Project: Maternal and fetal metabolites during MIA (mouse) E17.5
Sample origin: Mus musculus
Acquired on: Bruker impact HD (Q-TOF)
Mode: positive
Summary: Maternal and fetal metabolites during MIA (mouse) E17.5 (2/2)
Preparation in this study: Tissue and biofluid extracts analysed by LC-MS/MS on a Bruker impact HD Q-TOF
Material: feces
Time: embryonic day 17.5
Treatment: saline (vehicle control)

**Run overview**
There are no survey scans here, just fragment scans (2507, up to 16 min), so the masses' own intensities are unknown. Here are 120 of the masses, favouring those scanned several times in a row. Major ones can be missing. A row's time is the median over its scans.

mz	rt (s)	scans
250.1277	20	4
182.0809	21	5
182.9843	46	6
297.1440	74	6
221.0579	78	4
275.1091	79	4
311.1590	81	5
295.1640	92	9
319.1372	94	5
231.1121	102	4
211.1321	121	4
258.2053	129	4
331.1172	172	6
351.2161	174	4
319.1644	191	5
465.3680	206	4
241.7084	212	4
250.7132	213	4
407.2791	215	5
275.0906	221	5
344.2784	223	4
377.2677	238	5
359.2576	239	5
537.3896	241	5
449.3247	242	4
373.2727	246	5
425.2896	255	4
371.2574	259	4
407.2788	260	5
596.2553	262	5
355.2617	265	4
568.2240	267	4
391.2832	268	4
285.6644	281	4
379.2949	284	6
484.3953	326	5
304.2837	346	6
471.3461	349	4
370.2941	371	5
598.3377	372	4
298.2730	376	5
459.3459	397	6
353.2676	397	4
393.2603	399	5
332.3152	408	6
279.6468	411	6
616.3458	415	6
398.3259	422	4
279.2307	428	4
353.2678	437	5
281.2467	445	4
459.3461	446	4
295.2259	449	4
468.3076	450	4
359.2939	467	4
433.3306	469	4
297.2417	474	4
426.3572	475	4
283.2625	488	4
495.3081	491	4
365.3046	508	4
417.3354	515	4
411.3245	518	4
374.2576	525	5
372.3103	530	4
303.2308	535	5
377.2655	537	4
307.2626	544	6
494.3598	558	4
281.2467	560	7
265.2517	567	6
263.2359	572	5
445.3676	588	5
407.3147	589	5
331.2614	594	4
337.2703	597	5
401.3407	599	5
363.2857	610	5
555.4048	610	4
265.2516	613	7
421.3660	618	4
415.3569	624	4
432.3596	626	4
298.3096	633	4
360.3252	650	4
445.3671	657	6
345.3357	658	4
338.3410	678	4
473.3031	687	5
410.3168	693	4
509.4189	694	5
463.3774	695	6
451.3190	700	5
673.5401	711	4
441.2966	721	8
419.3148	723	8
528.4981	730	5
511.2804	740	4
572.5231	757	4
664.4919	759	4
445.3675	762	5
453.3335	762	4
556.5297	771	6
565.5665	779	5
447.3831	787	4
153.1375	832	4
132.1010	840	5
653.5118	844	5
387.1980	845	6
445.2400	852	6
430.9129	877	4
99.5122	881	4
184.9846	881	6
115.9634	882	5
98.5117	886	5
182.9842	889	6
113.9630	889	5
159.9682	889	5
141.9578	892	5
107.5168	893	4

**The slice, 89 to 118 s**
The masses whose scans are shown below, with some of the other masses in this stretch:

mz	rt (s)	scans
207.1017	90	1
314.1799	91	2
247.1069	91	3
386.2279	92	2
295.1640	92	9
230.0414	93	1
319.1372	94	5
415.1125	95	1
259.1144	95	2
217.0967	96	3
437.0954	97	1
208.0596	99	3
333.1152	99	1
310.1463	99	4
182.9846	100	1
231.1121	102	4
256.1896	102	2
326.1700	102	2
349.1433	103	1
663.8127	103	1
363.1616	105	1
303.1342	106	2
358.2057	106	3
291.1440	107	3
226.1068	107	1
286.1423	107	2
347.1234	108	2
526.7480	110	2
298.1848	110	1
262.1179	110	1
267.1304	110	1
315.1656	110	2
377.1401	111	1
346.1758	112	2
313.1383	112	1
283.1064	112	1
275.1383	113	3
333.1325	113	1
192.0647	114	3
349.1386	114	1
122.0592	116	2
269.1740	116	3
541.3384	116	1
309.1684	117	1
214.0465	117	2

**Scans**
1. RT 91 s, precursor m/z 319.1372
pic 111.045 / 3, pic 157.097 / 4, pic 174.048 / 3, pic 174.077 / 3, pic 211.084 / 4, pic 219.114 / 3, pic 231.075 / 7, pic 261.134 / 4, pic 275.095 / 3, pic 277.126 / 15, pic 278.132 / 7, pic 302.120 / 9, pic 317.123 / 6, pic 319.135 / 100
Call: Mass differences fit C2H2O to 277.126. By mass alone: 157.097 C7H13N2O2+. Formula: undetermined. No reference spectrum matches.

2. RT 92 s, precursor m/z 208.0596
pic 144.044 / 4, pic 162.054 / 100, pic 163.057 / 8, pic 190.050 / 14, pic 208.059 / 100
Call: The ion is C10H10NO4+. (p = 1.00).
Peaks:
- 208.059 C10H10NO4+ (precursor)
- 190.050 C10H8NO3+ loss of H2O
- 162.054 C9H8NO2+ loss of CH2O2
- 144.044 C9H6NO+ loss of CH2O2 + H2O

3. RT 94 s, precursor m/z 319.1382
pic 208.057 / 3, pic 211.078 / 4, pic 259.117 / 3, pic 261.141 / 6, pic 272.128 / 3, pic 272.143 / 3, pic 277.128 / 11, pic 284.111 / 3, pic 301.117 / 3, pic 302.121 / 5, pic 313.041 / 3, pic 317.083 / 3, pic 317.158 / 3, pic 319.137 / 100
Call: Mass differences fit C2H2O to 277.128, C2H4O2 to 259.117. Formula: undetermined. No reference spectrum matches.

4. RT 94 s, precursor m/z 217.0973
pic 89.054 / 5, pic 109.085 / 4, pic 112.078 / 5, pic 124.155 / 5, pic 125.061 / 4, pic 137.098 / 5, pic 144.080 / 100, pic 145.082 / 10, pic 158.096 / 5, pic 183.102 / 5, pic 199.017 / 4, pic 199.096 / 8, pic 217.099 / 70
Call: By mass alone: 144.080 C10H10N+. Candidate ion formulas, none certain: C12H13N2O2+, score 0.34. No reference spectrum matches.

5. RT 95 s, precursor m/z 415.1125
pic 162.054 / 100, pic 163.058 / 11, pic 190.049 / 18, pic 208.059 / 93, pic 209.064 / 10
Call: The ion is C20H19N2O8+. (p = 0.98).
Peaks:
- 208.059 C10H10NO4+
- 190.049 C10H8NO3+
- 162.054 C9H8NO2+

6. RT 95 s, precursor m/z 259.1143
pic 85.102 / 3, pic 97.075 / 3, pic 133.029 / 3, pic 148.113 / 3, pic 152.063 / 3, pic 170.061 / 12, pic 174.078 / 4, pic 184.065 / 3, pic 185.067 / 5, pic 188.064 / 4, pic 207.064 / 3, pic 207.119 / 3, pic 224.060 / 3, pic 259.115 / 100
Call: By mass alone: 97.075 C5H9N2+. Formula: undetermined. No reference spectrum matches.

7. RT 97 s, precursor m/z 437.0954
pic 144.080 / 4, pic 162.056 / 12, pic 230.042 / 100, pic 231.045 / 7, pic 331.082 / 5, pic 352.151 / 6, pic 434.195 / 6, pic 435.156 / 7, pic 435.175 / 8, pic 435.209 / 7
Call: Likely formula C10H9NO4 ([2M+Na]+, ion C20H18N2NaO8+). Another ion of the same compound would help confirm this. (p = 0.90).
Peaks:
- 230.042 C10H9NNaO4+
- 144.080 C10H10N+

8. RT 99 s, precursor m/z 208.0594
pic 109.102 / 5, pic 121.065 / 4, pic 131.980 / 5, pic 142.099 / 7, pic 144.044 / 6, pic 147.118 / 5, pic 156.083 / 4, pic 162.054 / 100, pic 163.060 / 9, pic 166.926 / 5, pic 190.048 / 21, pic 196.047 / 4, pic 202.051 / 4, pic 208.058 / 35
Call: Appears at about the same time as scan 7, and the two masses fit one molecule, C10H9NO4, as [2M+Na]+ there and [M+H]+ here. The ion is then C10H10NO4+.
Peaks:
- 208.058 C10H10NO4+ (precursor)
- 162.054 C9H8NO2+ loss of CH2O2
- 144.044 C9H6NO+ loss of CH2O2 + H2O
- 121.065 C8H9O+ loss of C2HNO3

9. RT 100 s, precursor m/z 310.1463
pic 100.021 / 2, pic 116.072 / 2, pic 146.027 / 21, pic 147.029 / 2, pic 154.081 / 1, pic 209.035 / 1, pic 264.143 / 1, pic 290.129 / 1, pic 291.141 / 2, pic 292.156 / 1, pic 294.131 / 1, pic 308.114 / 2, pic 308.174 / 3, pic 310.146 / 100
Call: Candidate ion formulas, none certain: C16H24NO3S+, score 0.17. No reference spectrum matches.

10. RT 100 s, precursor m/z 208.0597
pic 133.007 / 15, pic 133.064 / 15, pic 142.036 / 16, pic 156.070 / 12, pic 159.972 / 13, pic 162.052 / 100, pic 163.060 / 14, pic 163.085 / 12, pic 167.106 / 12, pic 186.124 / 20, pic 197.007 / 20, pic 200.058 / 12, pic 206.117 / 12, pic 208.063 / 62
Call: Elutes with scan 7, and the two masses fit one molecule, C10H9NO4, as [2M+Na]+ there and [M+H]+ here. Going by this scan only: Formula: undetermined. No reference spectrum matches.

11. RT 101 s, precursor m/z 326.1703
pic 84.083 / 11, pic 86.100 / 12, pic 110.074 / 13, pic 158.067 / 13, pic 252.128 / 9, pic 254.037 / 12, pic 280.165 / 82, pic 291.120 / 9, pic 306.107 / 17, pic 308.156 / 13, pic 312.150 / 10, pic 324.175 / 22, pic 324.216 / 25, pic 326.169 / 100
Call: Best ion formula, uncertain: C15H24N3O5+.

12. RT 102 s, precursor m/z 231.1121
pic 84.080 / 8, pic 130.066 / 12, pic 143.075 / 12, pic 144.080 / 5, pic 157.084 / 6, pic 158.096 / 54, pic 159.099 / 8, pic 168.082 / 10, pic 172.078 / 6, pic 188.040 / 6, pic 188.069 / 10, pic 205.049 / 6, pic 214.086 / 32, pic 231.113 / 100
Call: Likely formula C13H14N2O2 ([M+H]+, ion C13H15N2O2+). (p = 0.80).
Possible structures for C13H14N2O2 [M+H]+ (probability):
- Tetrahydroharman-3-carboxylic acid, CC1NC(C(=O)O)Cc2c1[nH]c1ccccc21, p=41%
- none of these, p=59%
Peaks:
- 231.113 C13H15N2O2+ (precursor)
- 214.086 C13H12NO2+ loss of NH3
- 188.069 C11H10NO2+ loss of C2H5N
- 158.096 C11H12N+ loss of C2H3NO2
- 84.080 C5H10N+

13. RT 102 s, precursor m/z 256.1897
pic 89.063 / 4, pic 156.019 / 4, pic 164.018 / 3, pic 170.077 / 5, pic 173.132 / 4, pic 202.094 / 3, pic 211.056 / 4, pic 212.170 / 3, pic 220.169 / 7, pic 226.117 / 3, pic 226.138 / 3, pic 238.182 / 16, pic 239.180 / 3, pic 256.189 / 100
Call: Best ion formula, uncertain: C14H26NO3+. A better scan would help confirm this.

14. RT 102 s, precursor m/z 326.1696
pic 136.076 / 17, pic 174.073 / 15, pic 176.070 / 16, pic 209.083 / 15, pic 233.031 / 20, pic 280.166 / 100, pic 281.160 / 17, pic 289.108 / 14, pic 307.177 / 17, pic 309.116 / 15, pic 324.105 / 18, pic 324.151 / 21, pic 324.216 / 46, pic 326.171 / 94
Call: Formula: undetermined. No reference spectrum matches.

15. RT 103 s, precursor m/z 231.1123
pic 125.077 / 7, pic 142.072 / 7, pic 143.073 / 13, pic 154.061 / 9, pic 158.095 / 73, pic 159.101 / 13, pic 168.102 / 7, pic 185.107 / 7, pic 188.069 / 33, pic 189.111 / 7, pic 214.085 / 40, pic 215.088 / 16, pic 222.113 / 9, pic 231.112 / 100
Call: Tentatively Tetrahydroharman-3-carboxylic acid, CC1NC(C(=O)O)Cc2c1[nH]c1ccccc21 or a related isomer (C13H14N2O2, [M+H]+). (p = 0.58).
Possible structures for C13H14N2O2 [M+H]+ (probability):
- Tetrahydroharman-3-carboxylic acid, CC1NC(C(=O)O)Cc2c1[nH]c1ccccc21, p=43%
- none of these, p=57%
Peaks:
- 231.112 C13H15N2O2+ (precursor)
- 214.085 C13H12NO2+ loss of NH3
- 188.069 C11H10NO2+ loss of C2H5N
- 185.107 C12H13N2+ loss of CH2O2
- 158.095 C11H12N+ loss of C2H3NO2
- 143.073 C10H9N+•

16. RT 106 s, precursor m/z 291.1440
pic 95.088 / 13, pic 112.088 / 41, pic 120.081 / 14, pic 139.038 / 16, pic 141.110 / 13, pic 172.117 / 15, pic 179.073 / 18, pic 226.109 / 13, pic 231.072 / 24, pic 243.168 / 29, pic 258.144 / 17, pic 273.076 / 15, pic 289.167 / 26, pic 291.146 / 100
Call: By mass alone: 120.081 C8H10N+. Formula: undetermined. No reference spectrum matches.

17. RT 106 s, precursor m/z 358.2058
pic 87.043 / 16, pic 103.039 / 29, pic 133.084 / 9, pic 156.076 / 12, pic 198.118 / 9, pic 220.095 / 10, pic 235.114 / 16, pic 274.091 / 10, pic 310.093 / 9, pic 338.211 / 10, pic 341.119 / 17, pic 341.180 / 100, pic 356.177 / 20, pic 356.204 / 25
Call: By mass alone: 156.076 C6H10N3O2+, 87.043 C4H7O2+. Formula: undetermined. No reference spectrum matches.

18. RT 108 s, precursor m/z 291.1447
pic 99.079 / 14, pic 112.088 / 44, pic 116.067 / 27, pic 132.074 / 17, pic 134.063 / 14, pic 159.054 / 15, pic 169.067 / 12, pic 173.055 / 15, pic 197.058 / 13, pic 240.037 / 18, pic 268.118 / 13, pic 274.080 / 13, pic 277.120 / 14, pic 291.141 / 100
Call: Formula: undetermined. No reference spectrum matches.

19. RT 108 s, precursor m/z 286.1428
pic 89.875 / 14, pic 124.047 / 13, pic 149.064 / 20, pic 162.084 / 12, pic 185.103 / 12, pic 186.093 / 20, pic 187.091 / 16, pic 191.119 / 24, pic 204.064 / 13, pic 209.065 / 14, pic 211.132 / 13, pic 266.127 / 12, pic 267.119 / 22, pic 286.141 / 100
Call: Best ion formula, uncertain: C17H20NO3+. A better scan would help confirm this.

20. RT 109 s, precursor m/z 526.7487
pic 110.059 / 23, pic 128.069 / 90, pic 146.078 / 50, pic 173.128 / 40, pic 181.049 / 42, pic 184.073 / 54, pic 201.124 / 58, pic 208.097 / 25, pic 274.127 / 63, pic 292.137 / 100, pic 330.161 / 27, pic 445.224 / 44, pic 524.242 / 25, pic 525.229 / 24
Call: Formula: undetermined. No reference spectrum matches.

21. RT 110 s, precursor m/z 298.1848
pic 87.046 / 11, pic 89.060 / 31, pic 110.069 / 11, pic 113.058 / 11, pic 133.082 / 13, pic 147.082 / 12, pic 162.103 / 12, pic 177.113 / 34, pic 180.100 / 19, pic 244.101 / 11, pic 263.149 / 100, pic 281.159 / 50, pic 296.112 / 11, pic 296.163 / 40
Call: Mass differences fit NH3 to 281.159. By mass alone: 89.060 C4H9O2+. Formula: undetermined. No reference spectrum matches.

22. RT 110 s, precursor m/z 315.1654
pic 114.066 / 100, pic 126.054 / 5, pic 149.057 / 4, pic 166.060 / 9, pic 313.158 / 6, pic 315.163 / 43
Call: By mass alone: 114.066 C4H8N3O+. Candidate ion formulas, none certain: C13H23N4O5+, score 0.13. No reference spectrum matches.

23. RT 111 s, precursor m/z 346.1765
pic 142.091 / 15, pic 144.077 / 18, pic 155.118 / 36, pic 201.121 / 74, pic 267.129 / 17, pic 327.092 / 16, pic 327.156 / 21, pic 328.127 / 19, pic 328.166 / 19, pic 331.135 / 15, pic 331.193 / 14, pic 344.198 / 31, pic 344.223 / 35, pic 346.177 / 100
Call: Mass differences fit H2O to 328.166. By mass alone: 155.118 C8H15N2O+. Formula: undetermined. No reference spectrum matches.

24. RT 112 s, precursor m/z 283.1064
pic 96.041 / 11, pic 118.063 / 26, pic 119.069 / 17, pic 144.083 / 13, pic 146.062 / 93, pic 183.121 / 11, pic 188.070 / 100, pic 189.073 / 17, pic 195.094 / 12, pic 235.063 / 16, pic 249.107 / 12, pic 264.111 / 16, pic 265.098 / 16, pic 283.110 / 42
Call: The ion is C16H15N2O3+. A better scan would help confirm this.

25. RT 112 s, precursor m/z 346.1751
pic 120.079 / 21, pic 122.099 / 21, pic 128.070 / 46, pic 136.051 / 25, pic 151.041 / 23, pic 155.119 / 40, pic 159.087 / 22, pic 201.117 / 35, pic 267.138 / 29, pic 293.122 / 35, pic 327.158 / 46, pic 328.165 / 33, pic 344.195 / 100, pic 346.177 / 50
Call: Mass differences fit H2O to 328.165. By mass alone: 128.070 C6H10NO2+. Formula: undetermined. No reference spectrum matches.

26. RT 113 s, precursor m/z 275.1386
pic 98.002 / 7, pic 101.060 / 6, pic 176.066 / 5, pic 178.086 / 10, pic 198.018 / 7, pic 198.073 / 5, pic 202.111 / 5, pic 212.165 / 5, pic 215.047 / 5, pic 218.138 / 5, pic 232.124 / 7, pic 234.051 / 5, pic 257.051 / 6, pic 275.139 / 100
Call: Best ion formula, uncertain: C15H19N2O3+.

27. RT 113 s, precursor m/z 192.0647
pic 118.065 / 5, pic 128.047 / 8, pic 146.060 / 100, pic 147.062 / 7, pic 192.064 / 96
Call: Likely (2-oxo-2,3-dihydro-1H-indol-3-yl)acetic acid, O=C(O)CC1C(O)=Nc2ccccc21 (C10H9NO3, [M+H]+). (p = 0.82). Likely class: Indoles and derivatives. A better scan would help confirm this.
Possible structures for C10H9NO3 [M+H]+ (probability):
- (2-oxo-2,3-dihydro-1H-indol-3-yl)acetic acid, O=C(O)CC1C(O)=Nc2ccccc21, p=82%
- none of these, p=18%
Peaks:
- 192.064 C10H10NO3+ (precursor)
- 146.060 C9H8NO+ loss of CH2O2
- 118.065 C8H8N+ loss of C2H2O3

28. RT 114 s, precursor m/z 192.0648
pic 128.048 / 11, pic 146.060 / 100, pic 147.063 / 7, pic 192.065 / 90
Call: The ion is C10H10NO3+. (p = 1.00).
Peaks:
- 192.065 C10H10NO3+ (precursor)
- 146.060 C9H8NO+ loss of CH2O2
- 128.048 C9H6N+ loss of CH2O2 + H2O

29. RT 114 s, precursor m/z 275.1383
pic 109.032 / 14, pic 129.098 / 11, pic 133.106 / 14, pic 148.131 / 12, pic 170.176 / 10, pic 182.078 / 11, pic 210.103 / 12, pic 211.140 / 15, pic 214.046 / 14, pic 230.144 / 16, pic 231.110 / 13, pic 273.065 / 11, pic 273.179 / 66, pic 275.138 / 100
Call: Best ion formula, uncertain: C15H19N2O3+. A better scan would help confirm this. Much of the strong signal is not assigned to this ion.

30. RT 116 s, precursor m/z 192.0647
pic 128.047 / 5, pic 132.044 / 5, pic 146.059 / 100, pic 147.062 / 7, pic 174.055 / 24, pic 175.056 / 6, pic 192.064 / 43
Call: Tentatively (2-oxo-2,3-dihydro-1H-indol-3-yl)acetic acid, O=C(O)CC1C(O)=Nc2ccccc21 (C10H9NO3, [M+H]+). (p = 0.53). Likely class: Indoles and derivatives.
Possible structures for C10H9NO3 [M+H]+ (probability):
- (2-oxo-2,3-dihydro-1H-indol-3-yl)acetic acid, O=C(O)CC1C(O)=Nc2ccccc21, p=53%
- 4-hydroxy-1,2-dihydroquinoline-2-carboxylic acid, O=C(O)C1C=C(O)c2ccccc2N1, p=3%
- none of these, p=44%
Peaks:
- 192.064 C10H10NO3+ (precursor)
- 174.055 C10H8NO2+ loss of H2O
- 146.059 C9H8NO+ loss of CH2O2
- 132.044 C8H6NO+ loss of C2H4O2

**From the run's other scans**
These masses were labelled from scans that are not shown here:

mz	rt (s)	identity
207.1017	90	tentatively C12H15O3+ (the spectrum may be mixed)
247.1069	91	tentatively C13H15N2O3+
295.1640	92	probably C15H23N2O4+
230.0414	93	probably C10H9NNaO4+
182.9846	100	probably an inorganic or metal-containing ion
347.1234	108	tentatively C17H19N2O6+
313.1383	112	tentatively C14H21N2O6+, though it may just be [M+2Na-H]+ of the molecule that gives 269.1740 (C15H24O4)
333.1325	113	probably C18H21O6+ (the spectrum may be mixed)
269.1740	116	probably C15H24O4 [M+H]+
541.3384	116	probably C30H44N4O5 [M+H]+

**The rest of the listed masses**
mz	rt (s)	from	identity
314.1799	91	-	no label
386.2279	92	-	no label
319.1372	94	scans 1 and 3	no label
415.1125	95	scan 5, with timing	probably [2M+H]+ of the molecule that gives 208.0596 (C10H9NO4)
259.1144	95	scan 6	no label
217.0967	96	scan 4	no label
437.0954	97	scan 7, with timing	probably [2M+Na]+ of the molecule that gives 208.0596 (C10H9NO4)
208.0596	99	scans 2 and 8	probably C10H9NO4 [M+H]+
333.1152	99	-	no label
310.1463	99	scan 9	no label
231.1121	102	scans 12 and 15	tentatively Tetrahydroharman-3-carboxylic acid or an isomer, C13H14N2O2 [M+H]+
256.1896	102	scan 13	tentatively C14H26NO3+
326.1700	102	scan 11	tentatively C15H24N3O5+
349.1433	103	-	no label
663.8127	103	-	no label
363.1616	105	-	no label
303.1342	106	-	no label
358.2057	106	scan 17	no label
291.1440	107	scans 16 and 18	no label
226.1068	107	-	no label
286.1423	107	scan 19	tentatively C17H20NO3+
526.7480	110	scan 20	no label
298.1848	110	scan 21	no label
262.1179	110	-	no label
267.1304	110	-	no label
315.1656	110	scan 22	no label
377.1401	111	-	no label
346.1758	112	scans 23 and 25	no label
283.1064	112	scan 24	probably C16H15N2O3+
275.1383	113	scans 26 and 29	tentatively C15H19N2O3+
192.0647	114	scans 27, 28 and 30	likely (2-oxo-2,3-dihydro-1H-indol-3-yl)acetic acid, C10H9NO3 [M+H]+
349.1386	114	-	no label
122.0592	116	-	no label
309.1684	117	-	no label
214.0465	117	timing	probably [M+Na]+ of the molecule that gives 192.0647 (likely (2-oxo-2,3-dihydro-1H-indol-3-yl)acetic acid)

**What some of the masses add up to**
- At 99 s, 3 masses probably come from one molecule, C10H9NO4: 208.0596 [M+H]+, 415.1125 [2M+H]+ and 437.0954 [2M+Na]+.
- At 114 s, 2 masses probably come from one molecule, likely (2-oxo-2,3-dihydro-1H-indol-3-yl)acetic acid (C10H9NO3): 192.0647 [M+H]+ and 214.0465 [M+Na]+.